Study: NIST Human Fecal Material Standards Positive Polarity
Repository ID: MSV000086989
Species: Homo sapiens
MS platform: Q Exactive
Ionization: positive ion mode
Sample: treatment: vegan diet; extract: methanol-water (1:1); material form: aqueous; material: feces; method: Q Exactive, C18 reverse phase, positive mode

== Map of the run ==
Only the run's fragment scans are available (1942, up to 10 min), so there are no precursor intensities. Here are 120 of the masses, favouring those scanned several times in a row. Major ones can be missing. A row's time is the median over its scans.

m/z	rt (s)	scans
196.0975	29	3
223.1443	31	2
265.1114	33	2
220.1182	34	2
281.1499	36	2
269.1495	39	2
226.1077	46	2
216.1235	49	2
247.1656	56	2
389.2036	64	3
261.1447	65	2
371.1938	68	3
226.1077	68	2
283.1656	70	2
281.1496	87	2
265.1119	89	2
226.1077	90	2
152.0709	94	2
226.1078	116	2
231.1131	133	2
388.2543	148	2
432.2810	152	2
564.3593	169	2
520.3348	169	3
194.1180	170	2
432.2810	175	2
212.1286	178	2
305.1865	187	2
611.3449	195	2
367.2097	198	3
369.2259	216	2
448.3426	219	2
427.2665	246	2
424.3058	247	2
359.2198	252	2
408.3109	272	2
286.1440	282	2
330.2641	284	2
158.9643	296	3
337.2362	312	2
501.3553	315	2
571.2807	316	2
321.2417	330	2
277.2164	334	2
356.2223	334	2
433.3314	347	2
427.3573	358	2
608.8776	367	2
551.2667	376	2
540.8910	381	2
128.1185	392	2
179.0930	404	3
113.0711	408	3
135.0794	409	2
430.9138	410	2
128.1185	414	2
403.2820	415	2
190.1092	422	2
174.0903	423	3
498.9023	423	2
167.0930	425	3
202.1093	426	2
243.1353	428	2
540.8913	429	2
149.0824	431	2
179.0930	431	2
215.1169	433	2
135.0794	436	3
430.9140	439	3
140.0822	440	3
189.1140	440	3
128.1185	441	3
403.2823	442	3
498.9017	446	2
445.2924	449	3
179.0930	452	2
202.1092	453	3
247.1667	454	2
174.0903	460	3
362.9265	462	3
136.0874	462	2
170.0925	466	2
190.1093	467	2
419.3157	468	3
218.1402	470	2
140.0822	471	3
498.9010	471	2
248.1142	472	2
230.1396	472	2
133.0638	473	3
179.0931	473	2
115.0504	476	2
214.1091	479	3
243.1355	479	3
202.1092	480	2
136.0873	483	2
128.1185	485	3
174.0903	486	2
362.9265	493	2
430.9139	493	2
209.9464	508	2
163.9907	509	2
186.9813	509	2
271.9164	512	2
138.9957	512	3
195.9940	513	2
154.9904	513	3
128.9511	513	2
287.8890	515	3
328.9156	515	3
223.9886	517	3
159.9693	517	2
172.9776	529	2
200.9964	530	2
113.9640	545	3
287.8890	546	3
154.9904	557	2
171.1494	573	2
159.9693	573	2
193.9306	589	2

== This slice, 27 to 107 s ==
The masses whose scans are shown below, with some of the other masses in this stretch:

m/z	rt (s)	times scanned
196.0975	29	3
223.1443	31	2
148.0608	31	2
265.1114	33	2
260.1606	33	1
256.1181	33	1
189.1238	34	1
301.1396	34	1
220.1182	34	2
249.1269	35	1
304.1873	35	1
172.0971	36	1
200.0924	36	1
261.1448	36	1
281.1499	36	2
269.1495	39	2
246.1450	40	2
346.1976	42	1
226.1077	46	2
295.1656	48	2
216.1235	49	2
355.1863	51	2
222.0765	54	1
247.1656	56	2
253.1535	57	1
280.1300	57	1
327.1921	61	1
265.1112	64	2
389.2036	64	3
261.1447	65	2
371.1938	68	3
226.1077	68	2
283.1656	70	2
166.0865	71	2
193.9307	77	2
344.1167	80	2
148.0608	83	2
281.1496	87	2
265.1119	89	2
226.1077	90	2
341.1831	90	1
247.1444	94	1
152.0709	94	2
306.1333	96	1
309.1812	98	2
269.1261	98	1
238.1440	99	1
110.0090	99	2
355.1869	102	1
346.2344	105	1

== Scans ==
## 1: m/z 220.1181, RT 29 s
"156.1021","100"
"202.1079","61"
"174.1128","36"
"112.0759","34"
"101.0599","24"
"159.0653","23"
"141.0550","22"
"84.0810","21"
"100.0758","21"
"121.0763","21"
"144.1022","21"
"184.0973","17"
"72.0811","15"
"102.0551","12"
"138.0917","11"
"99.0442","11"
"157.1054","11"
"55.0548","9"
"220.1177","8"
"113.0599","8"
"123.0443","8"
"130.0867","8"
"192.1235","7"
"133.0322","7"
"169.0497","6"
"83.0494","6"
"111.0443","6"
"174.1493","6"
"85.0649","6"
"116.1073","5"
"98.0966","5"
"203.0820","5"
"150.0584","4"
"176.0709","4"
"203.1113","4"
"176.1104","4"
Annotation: Likely formula C9H17NO5 ([M+H]+, ion C9H18NO5+).
Annotated peaks:
  m/z 220.1177 C9H18NO5+ precursor
  m/z 202.1079 C9H16NO4+ (H2O lost)
  m/z 192.1235 C8H18NO4+ (CO lost)
  m/z 184.0973 C9H14NO3+ (2 H2O lost)
  m/z 174.1128 C8H16NO3+ (CH2O2 lost)
  m/z 159.0653 C7H11O4+ (C2H7NO lost)
  m/z 156.1021 C8H14NO2+ (CH2O2 + H2O lost)
  m/z 144.1022 C7H14NO2+ (C2H4O3 lost)
  m/z 141.0550 C7H9O3+
  m/z 138.0917 C8H12NO+
  m/z 130.0867 C6H12NO2+ (C3H6O3 lost)
  m/z 123.0443 C7H7O2+
  m/z 116.1073 C6H14NO+
  m/z 113.0599 C6H9O2+
  m/z 112.0759 C6H10NO+
  m/z 111.0443 C6H7O2+
  m/z 102.0551 C4H8NO2+
  m/z 101.0599 C5H9O2+
  m/z 100.0758 C5H10NO+
  m/z 99.0442 C5H7O2+
  m/z 98.0966 C6H12N+
  m/z 85.0649 C5H9O+
  m/z 84.0810 C5H10N+
  m/z 83.0494 C5H7O+
  m/z 72.0811 C4H10N+
  m/z 55.0548 C4H7+

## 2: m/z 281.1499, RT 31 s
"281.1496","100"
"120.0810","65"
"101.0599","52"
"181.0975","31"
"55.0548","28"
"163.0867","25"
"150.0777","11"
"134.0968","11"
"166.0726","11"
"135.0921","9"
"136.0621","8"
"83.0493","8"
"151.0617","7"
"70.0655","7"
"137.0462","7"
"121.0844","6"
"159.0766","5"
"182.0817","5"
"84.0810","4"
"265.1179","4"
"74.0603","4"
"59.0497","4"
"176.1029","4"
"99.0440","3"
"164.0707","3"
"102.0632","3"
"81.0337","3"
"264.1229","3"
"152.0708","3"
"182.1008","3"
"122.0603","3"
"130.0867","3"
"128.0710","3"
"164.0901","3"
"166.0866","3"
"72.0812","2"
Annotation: Ion formula probably C14H21N2O4+. Another ion of the same compound would help confirm this.
Annotated peaks:
  m/z 281.1496 C14H21N2O4+ precursor
  m/z 265.1179 C13H17N2O4+ (CH4 lost)
  m/z 264.1229 C14H18NO4+ (NH3 lost)
  m/z 182.0817 C9H12NO3+ (C5H9NO lost)
  m/z 181.0975 C9H13N2O2+
  m/z 164.0707 C9H10NO2+
  m/z 163.0867 C9H11N2O+
  m/z 159.0766 C6H11N2O3+
  m/z 152.0708 C8H10NO2+
  m/z 135.0921 C8H11N2+
  m/z 134.0968 C9H12N+
  m/z 130.0867 C6H12NO2+
  m/z 122.0603 C7H8NO+
  m/z 120.0810 C8H10N+
  m/z 101.0599 C5H9O2+
  m/z 99.0440 C5H7O2+
  m/z 84.0810 C5H10N+
  m/z 83.0493 C5H7O+
  m/z 81.0337 C5H5O+
  m/z 74.0603 C3H8NO+
  m/z 70.0655 C4H8N+
  m/z 59.0497 C3H7O+
  m/z 55.0548 C4H7+

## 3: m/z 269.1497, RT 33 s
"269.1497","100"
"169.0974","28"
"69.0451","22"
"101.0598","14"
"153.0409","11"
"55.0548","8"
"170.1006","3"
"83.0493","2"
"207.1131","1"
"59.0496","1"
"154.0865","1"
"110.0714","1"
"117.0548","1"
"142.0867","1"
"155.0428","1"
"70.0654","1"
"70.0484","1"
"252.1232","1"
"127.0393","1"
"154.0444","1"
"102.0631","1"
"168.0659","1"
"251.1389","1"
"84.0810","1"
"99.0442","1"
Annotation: Ion formula probably C13H21N2O4+.
Annotated peaks:
  m/z 269.1497 C13H21N2O4+ precursor
  m/z 207.1131 C11H15N2O2+ (C2H6O2 lost)
  m/z 169.0974 C8H13N2O2+
  m/z 101.0598 C5H9O2+
  m/z 83.0493 C5H7O+
  m/z 69.0451 C3H5N2+
  m/z 59.0496 C3H7O+
  m/z 55.0548 C4H7+
Candidates for C13H21N2O4 [M]+, with the chance of each:
  O=C(O)CCCCn1cc[n+](CCCCC(=O)O)c1 (in silico), p=17%
  not listed, p=83%

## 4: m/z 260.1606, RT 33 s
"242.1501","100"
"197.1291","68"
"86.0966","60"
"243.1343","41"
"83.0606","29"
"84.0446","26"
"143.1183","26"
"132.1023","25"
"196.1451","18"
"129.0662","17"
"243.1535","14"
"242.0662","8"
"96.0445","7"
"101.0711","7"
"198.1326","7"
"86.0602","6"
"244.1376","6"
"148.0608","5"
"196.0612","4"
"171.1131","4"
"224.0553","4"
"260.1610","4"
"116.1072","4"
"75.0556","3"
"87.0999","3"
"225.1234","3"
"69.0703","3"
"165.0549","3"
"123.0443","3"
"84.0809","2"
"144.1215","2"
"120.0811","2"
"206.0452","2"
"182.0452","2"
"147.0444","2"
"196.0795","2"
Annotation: Likely formula C11H21N3O4 ([M+H]+, ion C11H22N3O4+). Class: Carboxylic acids and derivatives.
Annotated peaks:
  m/z 260.1610 C11H22N3O4+ precursor
  m/z 243.1343 C11H19N2O4+ (NH3 lost)
  m/z 242.1501 C11H20N3O3+ (H2O lost)
  m/z 197.1291 C10H17N2O2+ (CH5NO2 lost)
  m/z 196.1451 C10H18N3O+ (CH2O2 + H2O lost)
  m/z 171.1131 C8H15N2O2+ (C3H7NO2 lost)
  m/z 148.0608 C5H10NO4+
  m/z 143.1183 C7H15N2O+
  m/z 132.1023 C6H14NO2+
  m/z 129.0662 C5H9N2O2+
  m/z 101.0711 C4H9N2O+
  m/z 96.0445 C5H6NO+
  m/z 86.0966 C5H12N+
  m/z 86.0602 C4H8NO+
  m/z 84.0446 C4H6NO+
  m/z 83.0606 C4H7N2+
Candidates for C11H21N3O4 [M+H]+, with the chance of each:
  Gln-Ile, CCC(C)C(NC(=O)C(N)CCC(N)=O)C(=O)O, p=10%
  Gln-Leu, CC(C)CC(NC(=O)C(N)CCC(N)=O)C(=O)O, p=6%
  not listed, p=84%

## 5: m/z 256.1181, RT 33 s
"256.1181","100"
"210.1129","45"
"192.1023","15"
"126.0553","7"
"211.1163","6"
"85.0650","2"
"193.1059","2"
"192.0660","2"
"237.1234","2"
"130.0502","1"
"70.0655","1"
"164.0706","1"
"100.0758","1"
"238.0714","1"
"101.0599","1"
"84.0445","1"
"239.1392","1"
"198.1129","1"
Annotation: Likely formula C12H17NO5 ([M+H]+, ion C12H18NO5+). Class: Carboxylic acids and derivatives.
Annotated peaks:
  m/z 256.1181 C12H18NO5+ precursor
  m/z 210.1129 C11H16NO3+ (CH2O2 lost)
  m/z 192.1023 C11H14NO2+ (CH2O2 + H2O lost)
  m/z 126.0553 C6H8NO2+
  m/z 85.0650 C5H9O+

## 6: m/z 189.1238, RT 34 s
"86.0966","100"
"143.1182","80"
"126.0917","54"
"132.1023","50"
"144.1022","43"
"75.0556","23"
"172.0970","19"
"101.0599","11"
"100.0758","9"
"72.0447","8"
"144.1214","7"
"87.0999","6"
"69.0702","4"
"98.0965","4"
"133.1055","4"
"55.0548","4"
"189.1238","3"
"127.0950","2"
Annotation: Likely formula C8H16N2O3 ([M+H]+, ion C8H17N2O3+). Class: Carboxylic acids and derivatives.
Annotated peaks:
  m/z 189.1238 C8H17N2O3+ precursor
  m/z 172.0970 C8H14NO3+ (NH3 lost)
  m/z 144.1022 C7H14NO2+ (CH3NO lost)
  m/z 143.1182 C7H15N2O+ (CH2O2 lost)
  m/z 132.1023 C6H14NO2+ (C2H3NO lost)
  m/z 126.0917 C7H12NO+ (CH5NO2 lost)
  m/z 101.0599 C5H9O2+ (C3H8N2O lost)
  m/z 100.0758 C5H10NO+ (C3H7NO2 lost)
  m/z 98.0965 C6H12N+ (C2H5NO3 lost)
  m/z 86.0966 C5H12N+
  m/z 75.0556 C2H7N2O+
  m/z 72.0447 C3H6NO+
  m/z 69.0702 C5H9+
Candidates for C8H16N2O3 [M+H]+, with the chance of each:
  Gly-Ile, CCC(C)C(NC(=O)CN)C(=O)O, p=21%
  Gly-Leu, CC(C)CC(NC(=O)CN)C(=O)O, p=4%
  not listed, p=75%

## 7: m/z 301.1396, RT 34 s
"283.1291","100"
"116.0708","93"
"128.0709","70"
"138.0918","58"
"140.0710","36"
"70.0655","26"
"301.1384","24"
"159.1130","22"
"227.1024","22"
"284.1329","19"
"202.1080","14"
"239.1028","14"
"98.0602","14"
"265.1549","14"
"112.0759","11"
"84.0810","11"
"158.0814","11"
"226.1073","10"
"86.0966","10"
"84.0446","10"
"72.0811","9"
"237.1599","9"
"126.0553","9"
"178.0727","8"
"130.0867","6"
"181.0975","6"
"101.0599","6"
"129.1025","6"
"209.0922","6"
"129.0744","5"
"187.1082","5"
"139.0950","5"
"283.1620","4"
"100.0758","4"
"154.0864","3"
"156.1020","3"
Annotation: Likely formula C13H20N2O6 ([M+H]+, ion C13H21N2O6+).
Annotated peaks:
  m/z 301.1384 C13H21N2O6+ precursor
  m/z 283.1291 C13H19N2O5+ (H2O lost)
  m/z 239.1028 C11H15N2O4+ (C2H6O2 lost)
  m/z 227.1024 C10H15N2O4+ (C3H6O2 lost)
  m/z 226.1073 C11H16NO4+ (C2H5NO2 lost)
  m/z 209.0922 C10H13N2O3+ (C3H8O3 lost)
  m/z 202.1080 C9H16NO4+ (C4H5NO2 lost)
  m/z 187.1082 C8H15N2O3+
  m/z 181.0975 C9H13N2O2+
  m/z 159.1130 C7H15N2O2+
  m/z 158.0814 C7H12NO3+
  m/z 140.0710 C7H10NO2+
  m/z 138.0918 C8H12NO+
  m/z 130.0867 C6H12NO2+
  m/z 129.1025 C6H13N2O+
  m/z 128.0709 C6H10NO2+
  m/z 126.0553 C6H8NO2+
  m/z 116.0708 C5H10NO2+
  m/z 112.0759 C6H10NO+
  m/z 101.0599 C5H9O2+
  m/z 98.0602 C5H8NO+
  m/z 86.0966 C5H12N+
  m/z 84.0810 C5H10N+
  m/z 84.0446 C4H6NO+
  m/z 72.0811 C4H10N+
  m/z 70.0655 C4H8N+

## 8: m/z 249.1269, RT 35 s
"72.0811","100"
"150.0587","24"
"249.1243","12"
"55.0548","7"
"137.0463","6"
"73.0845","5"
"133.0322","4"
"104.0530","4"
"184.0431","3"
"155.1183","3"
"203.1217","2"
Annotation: [M+H]+ of C10H20N2O3S; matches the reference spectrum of OC(=O)C(CCSC)NC(=O)C(N)C(C)C. (Carboxylic acids and derivatives).
Annotated peaks:
  m/z 249.1243 C10H21N2O3S+ precursor
  m/z 203.1217 C9H19N2OS+ (CH2O2 lost)
  m/z 155.1183 C8H15N2O+ (C2H6O2S lost)
  m/z 150.0587 C5H12NO2S+ (piece *NC(CCSC)C(=O)O)
  m/z 133.0322 C5H9O2S+ (piece *C(CCSC)C(=O)O)
  m/z 104.0530 C4H10NS+
  m/z 72.0811 C4H10N+ valine immonium
  m/z 55.0548 C4H7+

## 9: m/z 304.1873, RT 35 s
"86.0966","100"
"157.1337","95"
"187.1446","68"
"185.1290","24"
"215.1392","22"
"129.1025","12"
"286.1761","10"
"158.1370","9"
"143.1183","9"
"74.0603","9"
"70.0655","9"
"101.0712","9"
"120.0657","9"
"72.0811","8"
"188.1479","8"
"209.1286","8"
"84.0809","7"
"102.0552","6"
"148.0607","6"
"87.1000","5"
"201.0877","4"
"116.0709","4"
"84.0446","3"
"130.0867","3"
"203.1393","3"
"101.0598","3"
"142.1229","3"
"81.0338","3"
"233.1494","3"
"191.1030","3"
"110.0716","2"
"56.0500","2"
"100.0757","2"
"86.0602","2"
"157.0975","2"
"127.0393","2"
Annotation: Likely formula C13H25N3O5 ([M+H]+, ion C13H26N3O5+). Class: Polypeptides.
Annotated peaks:
  m/z 286.1761 C13H24N3O4+ (H2O lost)
  m/z 215.1392 C10H19N2O3+ (C3H7NO2 lost)
  m/z 209.1286 C11H17N2O2+
  m/z 187.1446 C9H19N2O2+
  m/z 185.1290 C9H17N2O2+
  m/z 157.1337 C8H17N2O+
  m/z 148.0607 C5H10NO4+
  m/z 143.1183 C7H15N2O+
  m/z 129.1025 C6H13N2O+
  m/z 120.0657 C4H10NO3+
  m/z 102.0552 C4H8NO2+
  m/z 101.0712 C4H9N2O+
  m/z 86.0966 C5H12N+
  m/z 84.0809 C5H10N+
  m/z 74.0603 C3H8NO+
  m/z 72.0811 C4H10N+
  m/z 70.0655 C4H8N+
Candidates for C13H25N3O5 [M+H]+, with the chance of each:
  Ile-Ala-Thr, CCC(C)C(N)C(=O)NC(C)C(=O)NC(C(=O)O)C(C)O, p=24%
  Leu-Ala-Thr, CC(C)CC(N)C(=O)NC(C)C(=O)NC(C(=O)O)C(C)O, p=6%
  not listed, p=70%

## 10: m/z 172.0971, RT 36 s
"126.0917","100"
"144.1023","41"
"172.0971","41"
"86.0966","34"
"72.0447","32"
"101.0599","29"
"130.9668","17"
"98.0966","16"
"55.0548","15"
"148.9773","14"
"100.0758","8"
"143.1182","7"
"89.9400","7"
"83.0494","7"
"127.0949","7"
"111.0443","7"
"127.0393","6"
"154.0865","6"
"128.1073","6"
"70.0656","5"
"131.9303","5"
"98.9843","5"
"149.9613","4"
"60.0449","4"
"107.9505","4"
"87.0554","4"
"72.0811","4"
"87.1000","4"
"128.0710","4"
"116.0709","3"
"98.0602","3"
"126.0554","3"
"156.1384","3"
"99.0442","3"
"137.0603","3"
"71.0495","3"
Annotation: Comes out with scan 6, and the two masses fit one molecule, C8H16N2O3, as [M+H]+ there and [M+H-NH3]+ here. The ion is then C8H14NO3+.
Annotated peaks:
  m/z 172.0971 C8H14NO3+ precursor
  m/z 154.0865 C8H12NO2+ (H2O lost)
  m/z 144.1023 C7H14NO2+ (CO lost)
  m/z 128.1073 C7H14NO+ (CO2 lost)
  m/z 127.0393 C6H7O3+ (C2H7N lost)
  m/z 126.0917 C7H12NO+ (CH2O2 lost)
  m/z 111.0443 C6H7O2+ (C2H7NO lost)
  m/z 101.0599 C5H9O2+ (C3H5NO lost)
  m/z 100.0758 C5H10NO+ (C3H4O2 lost)
  m/z 98.0966 C6H12N+ (C2H2O3 lost)
  m/z 86.0966 C5H12N+ (C3H2O3 lost)
  m/z 83.0494 C5H7O+ (C3H7NO2 lost)
  m/z 72.0447 C3H6NO+
  m/z 70.0656 C4H8N+
  m/z 60.0449 C2H6NO+
  m/z 55.0548 C4H7+

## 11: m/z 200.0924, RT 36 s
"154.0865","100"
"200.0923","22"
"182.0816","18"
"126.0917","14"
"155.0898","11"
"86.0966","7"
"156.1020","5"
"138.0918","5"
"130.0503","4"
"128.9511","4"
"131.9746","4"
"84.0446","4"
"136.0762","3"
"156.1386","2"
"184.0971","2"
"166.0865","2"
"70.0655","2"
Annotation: Ion formula probably C9H14NO4+.
Annotated peaks:
  m/z 200.0923 C9H14NO4+ precursor
  m/z 182.0816 C9H12NO3+ (H2O lost)
  m/z 156.1020 C8H14NO2+ (CO2 lost)
  m/z 154.0865 C8H12NO2+ (CH2O2 lost)
  m/z 138.0918 C8H12NO+ (CH2O3 lost)
  m/z 130.0503 C5H8NO3+ (C4H6O lost)
  m/z 126.0917 C7H12NO+ (C2H2O3 lost)
  m/z 86.0966 C5H12N+

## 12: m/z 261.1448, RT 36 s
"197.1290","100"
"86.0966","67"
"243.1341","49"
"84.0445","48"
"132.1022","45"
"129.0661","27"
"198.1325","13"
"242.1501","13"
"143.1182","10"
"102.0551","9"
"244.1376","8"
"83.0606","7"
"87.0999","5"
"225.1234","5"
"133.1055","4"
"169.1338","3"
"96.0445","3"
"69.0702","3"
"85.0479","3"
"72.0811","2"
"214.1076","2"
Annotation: Likely formula C11H20N2O5 ([M+H]+, ion C11H21N2O5+). Class: Carboxylic acids and derivatives.
Annotated peaks:
  m/z 243.1341 C11H19N2O4+ (H2O lost)
  m/z 225.1234 C11H17N2O3+ (2 H2O lost)
  m/z 197.1290 C10H17N2O2+ (CH2O2 + H2O lost)
  m/z 143.1182 C7H15N2O+
  m/z 132.1022 C6H14NO2+
  m/z 129.0661 C5H9N2O2+
  m/z 102.0551 C4H8NO2+
  m/z 86.0966 C5H12N+
  m/z 84.0445 C4H6NO+
  m/z 83.0606 C4H7N2+
Candidates for C11H20N2O5 [M+H]+, with the chance of each:
  glutamylisoleucine, CCC(C)C(NC(=O)C(N)CCC(=O)O)C(=O)O, p=43%
  Glu-Leu, CC(C)CC(NC(=O)C(N)CCC(=O)O)C(=O)O, p=3%
  gamma-Glu-Ile, CCC(C)C(NC(=O)CCC(N)C(=O)O)C(=O)O, p=3%
  not listed, p=51%

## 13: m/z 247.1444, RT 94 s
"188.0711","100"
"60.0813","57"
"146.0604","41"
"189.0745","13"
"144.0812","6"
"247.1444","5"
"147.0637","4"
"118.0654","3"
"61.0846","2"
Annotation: [M+H]+, C14H18N2O2, C[N+](C)(C)C(Cc1c[nH]c2ccccc12)C(=O)[O-], Hypaphorine [level 2]. (Organic acids and derivatives / Carboxylic acids and derivatives).
Annotated peaks:
  m/z 247.1444 C14H19N2O2+ precursor
  m/z 188.0711 C11H10NO2+ (C3H9N lost)
  m/z 146.0604 C9H8NO+
  m/z 144.0812 C10H10N+
  m/z 118.0654 C8H8N+ (piece *c1c[nH]c2ccccc12)
  m/z 60.0813 C3H10N+ protonated trimethylamine

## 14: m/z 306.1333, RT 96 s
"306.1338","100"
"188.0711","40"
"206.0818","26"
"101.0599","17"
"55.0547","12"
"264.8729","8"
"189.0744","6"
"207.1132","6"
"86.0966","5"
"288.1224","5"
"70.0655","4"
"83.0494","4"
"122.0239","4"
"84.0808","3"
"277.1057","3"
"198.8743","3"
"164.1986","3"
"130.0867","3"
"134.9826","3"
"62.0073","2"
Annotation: Ion formula probably C16H20NO5+.
Annotated peaks:
  m/z 306.1338 C16H20NO5+ precursor
  m/z 206.0818 C11H12NO3+
  m/z 188.0711 C11H10NO2+
  m/z 130.0867 C6H12NO2+
  m/z 122.0239 C6H4NO2+
  m/z 101.0599 C5H9O2+
  m/z 86.0966 C5H12N+
  m/z 84.0808 C5H10N+
  m/z 83.0494 C5H7O+
  m/z 70.0655 C4H8N+
  m/z 55.0547 C4H7+

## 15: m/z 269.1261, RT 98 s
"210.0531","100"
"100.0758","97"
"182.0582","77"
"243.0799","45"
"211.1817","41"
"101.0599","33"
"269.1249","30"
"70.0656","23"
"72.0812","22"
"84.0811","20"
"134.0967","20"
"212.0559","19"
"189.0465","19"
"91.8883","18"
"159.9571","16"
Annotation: Elutes with scan 13, and the two masses fit one molecule, C14H18N2O2, as [M+H]+ there and [M+Na]+ here. The ion is then C14H18N2NaO2+.
Annotated peaks:
  m/z 269.1249 C14H18N2NaO2+ precursor
  m/z 210.0531 C11H9NNaO2+ (C3H9N lost)
  m/z 182.0582 C10H9NNaO+ (C4H9NO lost)
  m/z 134.0967 C9H12N+
  m/z 101.0599 C5H9O2+
  m/z 100.0758 C5H10NO+
  m/z 84.0811 C5H10N+
  m/z 72.0812 C4H10N+
  m/z 70.0656 C4H8N+

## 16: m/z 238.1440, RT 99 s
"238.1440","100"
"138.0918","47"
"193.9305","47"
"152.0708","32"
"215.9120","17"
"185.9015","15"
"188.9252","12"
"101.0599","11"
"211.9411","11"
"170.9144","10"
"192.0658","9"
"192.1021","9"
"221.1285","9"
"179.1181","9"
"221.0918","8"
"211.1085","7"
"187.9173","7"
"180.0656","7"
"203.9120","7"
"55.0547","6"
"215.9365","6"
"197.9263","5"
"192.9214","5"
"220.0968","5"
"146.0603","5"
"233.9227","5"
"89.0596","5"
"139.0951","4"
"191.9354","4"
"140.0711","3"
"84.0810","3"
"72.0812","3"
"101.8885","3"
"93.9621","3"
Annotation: Ion formula probably C13H20NO3+. A better scan would help confirm this.

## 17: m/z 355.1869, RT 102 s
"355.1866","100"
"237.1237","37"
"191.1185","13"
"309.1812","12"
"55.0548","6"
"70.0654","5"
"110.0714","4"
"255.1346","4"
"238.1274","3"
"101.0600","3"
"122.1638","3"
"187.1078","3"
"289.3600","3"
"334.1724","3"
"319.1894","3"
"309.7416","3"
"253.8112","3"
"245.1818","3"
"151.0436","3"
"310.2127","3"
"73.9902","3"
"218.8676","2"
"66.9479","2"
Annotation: Ion formula probably C17H27N2O6+. A better scan would help confirm this.
Annotated peaks:
  m/z 355.1866 C17H27N2O6+ precursor
  m/z 309.1812 C16H25N2O4+ (CH2O2 lost)
  m/z 255.1346 C12H19N2O4+
  m/z 237.1237 C12H17N2O3+
  m/z 191.1185 C11H15N2O+
  m/z 187.1078 C8H15N2O3+
  m/z 101.0600 C5H9O2+
  m/z 70.0654 C4H8N+
  m/z 55.0548 C4H7+
Candidates for C17H26N2O6 [M+H]+, with the chance of each:
  CC(=O)N1CCCC1C(=O)OCCCOC(=O)C1CCCN1C(C)=O, p=8%
  CC(C)CC1C(=O)N2CCCC2C2(O)OC(C(=O)O)(C(C)C)C(=O)N12, p=4%
  not listed, p=88%

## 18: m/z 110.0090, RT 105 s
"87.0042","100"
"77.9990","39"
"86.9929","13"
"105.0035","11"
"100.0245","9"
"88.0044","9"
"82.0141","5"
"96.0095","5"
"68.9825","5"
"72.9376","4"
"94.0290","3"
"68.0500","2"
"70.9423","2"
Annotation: Probably not a sample metabolite as such: magnesium adduct ion, MgC3H4NO2+.

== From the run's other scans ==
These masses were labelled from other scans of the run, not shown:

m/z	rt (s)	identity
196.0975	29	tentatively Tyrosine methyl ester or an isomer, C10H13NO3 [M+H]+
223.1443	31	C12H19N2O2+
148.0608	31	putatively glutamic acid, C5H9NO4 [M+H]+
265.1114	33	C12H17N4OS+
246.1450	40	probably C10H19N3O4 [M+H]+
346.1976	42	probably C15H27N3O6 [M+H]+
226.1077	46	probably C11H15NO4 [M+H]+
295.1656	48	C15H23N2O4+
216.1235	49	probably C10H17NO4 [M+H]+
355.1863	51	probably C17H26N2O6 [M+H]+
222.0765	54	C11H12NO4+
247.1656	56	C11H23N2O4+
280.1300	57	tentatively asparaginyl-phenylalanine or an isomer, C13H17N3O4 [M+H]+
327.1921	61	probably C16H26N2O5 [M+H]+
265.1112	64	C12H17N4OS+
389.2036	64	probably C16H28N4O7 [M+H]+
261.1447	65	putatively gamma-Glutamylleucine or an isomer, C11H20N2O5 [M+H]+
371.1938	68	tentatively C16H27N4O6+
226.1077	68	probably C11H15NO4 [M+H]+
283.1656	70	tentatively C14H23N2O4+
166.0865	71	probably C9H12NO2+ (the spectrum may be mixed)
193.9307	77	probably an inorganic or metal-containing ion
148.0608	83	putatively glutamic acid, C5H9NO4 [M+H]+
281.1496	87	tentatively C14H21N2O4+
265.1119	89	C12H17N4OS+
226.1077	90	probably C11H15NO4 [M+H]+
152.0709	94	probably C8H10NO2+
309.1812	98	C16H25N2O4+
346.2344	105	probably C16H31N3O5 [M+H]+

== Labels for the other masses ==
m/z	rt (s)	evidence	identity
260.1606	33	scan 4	probably C11H21N3O4 [M+H]+
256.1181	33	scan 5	probably C12H17NO5 [M+H]+
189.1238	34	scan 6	probably C8H16N2O3 [M+H]+
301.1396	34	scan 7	probably C13H20N2O6 [M+H]+
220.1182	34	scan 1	probably C9H17NO5 [M+H]+
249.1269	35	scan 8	putatively CSCCC(NC(=O)C(N)C(C)C)C(=O)O, C10H20N2O3S [M+H]+
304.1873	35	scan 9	probably C13H25N3O5 [M+H]+
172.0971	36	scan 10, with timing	probably [M+H-NH3]+ of the molecule that gives 189.1238 (C8H16N2O3)
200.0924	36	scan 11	tentatively C9H14NO4+
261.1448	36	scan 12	probably C11H20N2O5 [M+H]+
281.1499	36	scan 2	tentatively C14H21N2O4+
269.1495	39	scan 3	tentatively C13H21N2O4+
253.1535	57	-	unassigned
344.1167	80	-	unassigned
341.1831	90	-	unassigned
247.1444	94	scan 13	putatively Hypaphorine, C14H18N2O2 [M+H]+
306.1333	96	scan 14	tentatively C16H20NO5+
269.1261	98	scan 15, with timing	probably [M+Na]+ of the molecule that gives 247.1444 (putatively Hypaphorine)
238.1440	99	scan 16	tentatively C13H20NO3+
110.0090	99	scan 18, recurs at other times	probably a magnesium adduct ion (perhaps background, or a peak's tail)
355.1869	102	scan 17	tentatively C17H27N2O6+

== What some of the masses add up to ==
- At 34 s, 2 masses probably come from one molecule, C8H16N2O3: 189.1238 [M+H]+ and 172.0971 [M+H-NH3]+.
- At 94 s, 2 masses probably come from one molecule, putatively Hypaphorine (C14H18N2O2): 247.1444 [M+H]+ and 269.1261 [M+Na]+.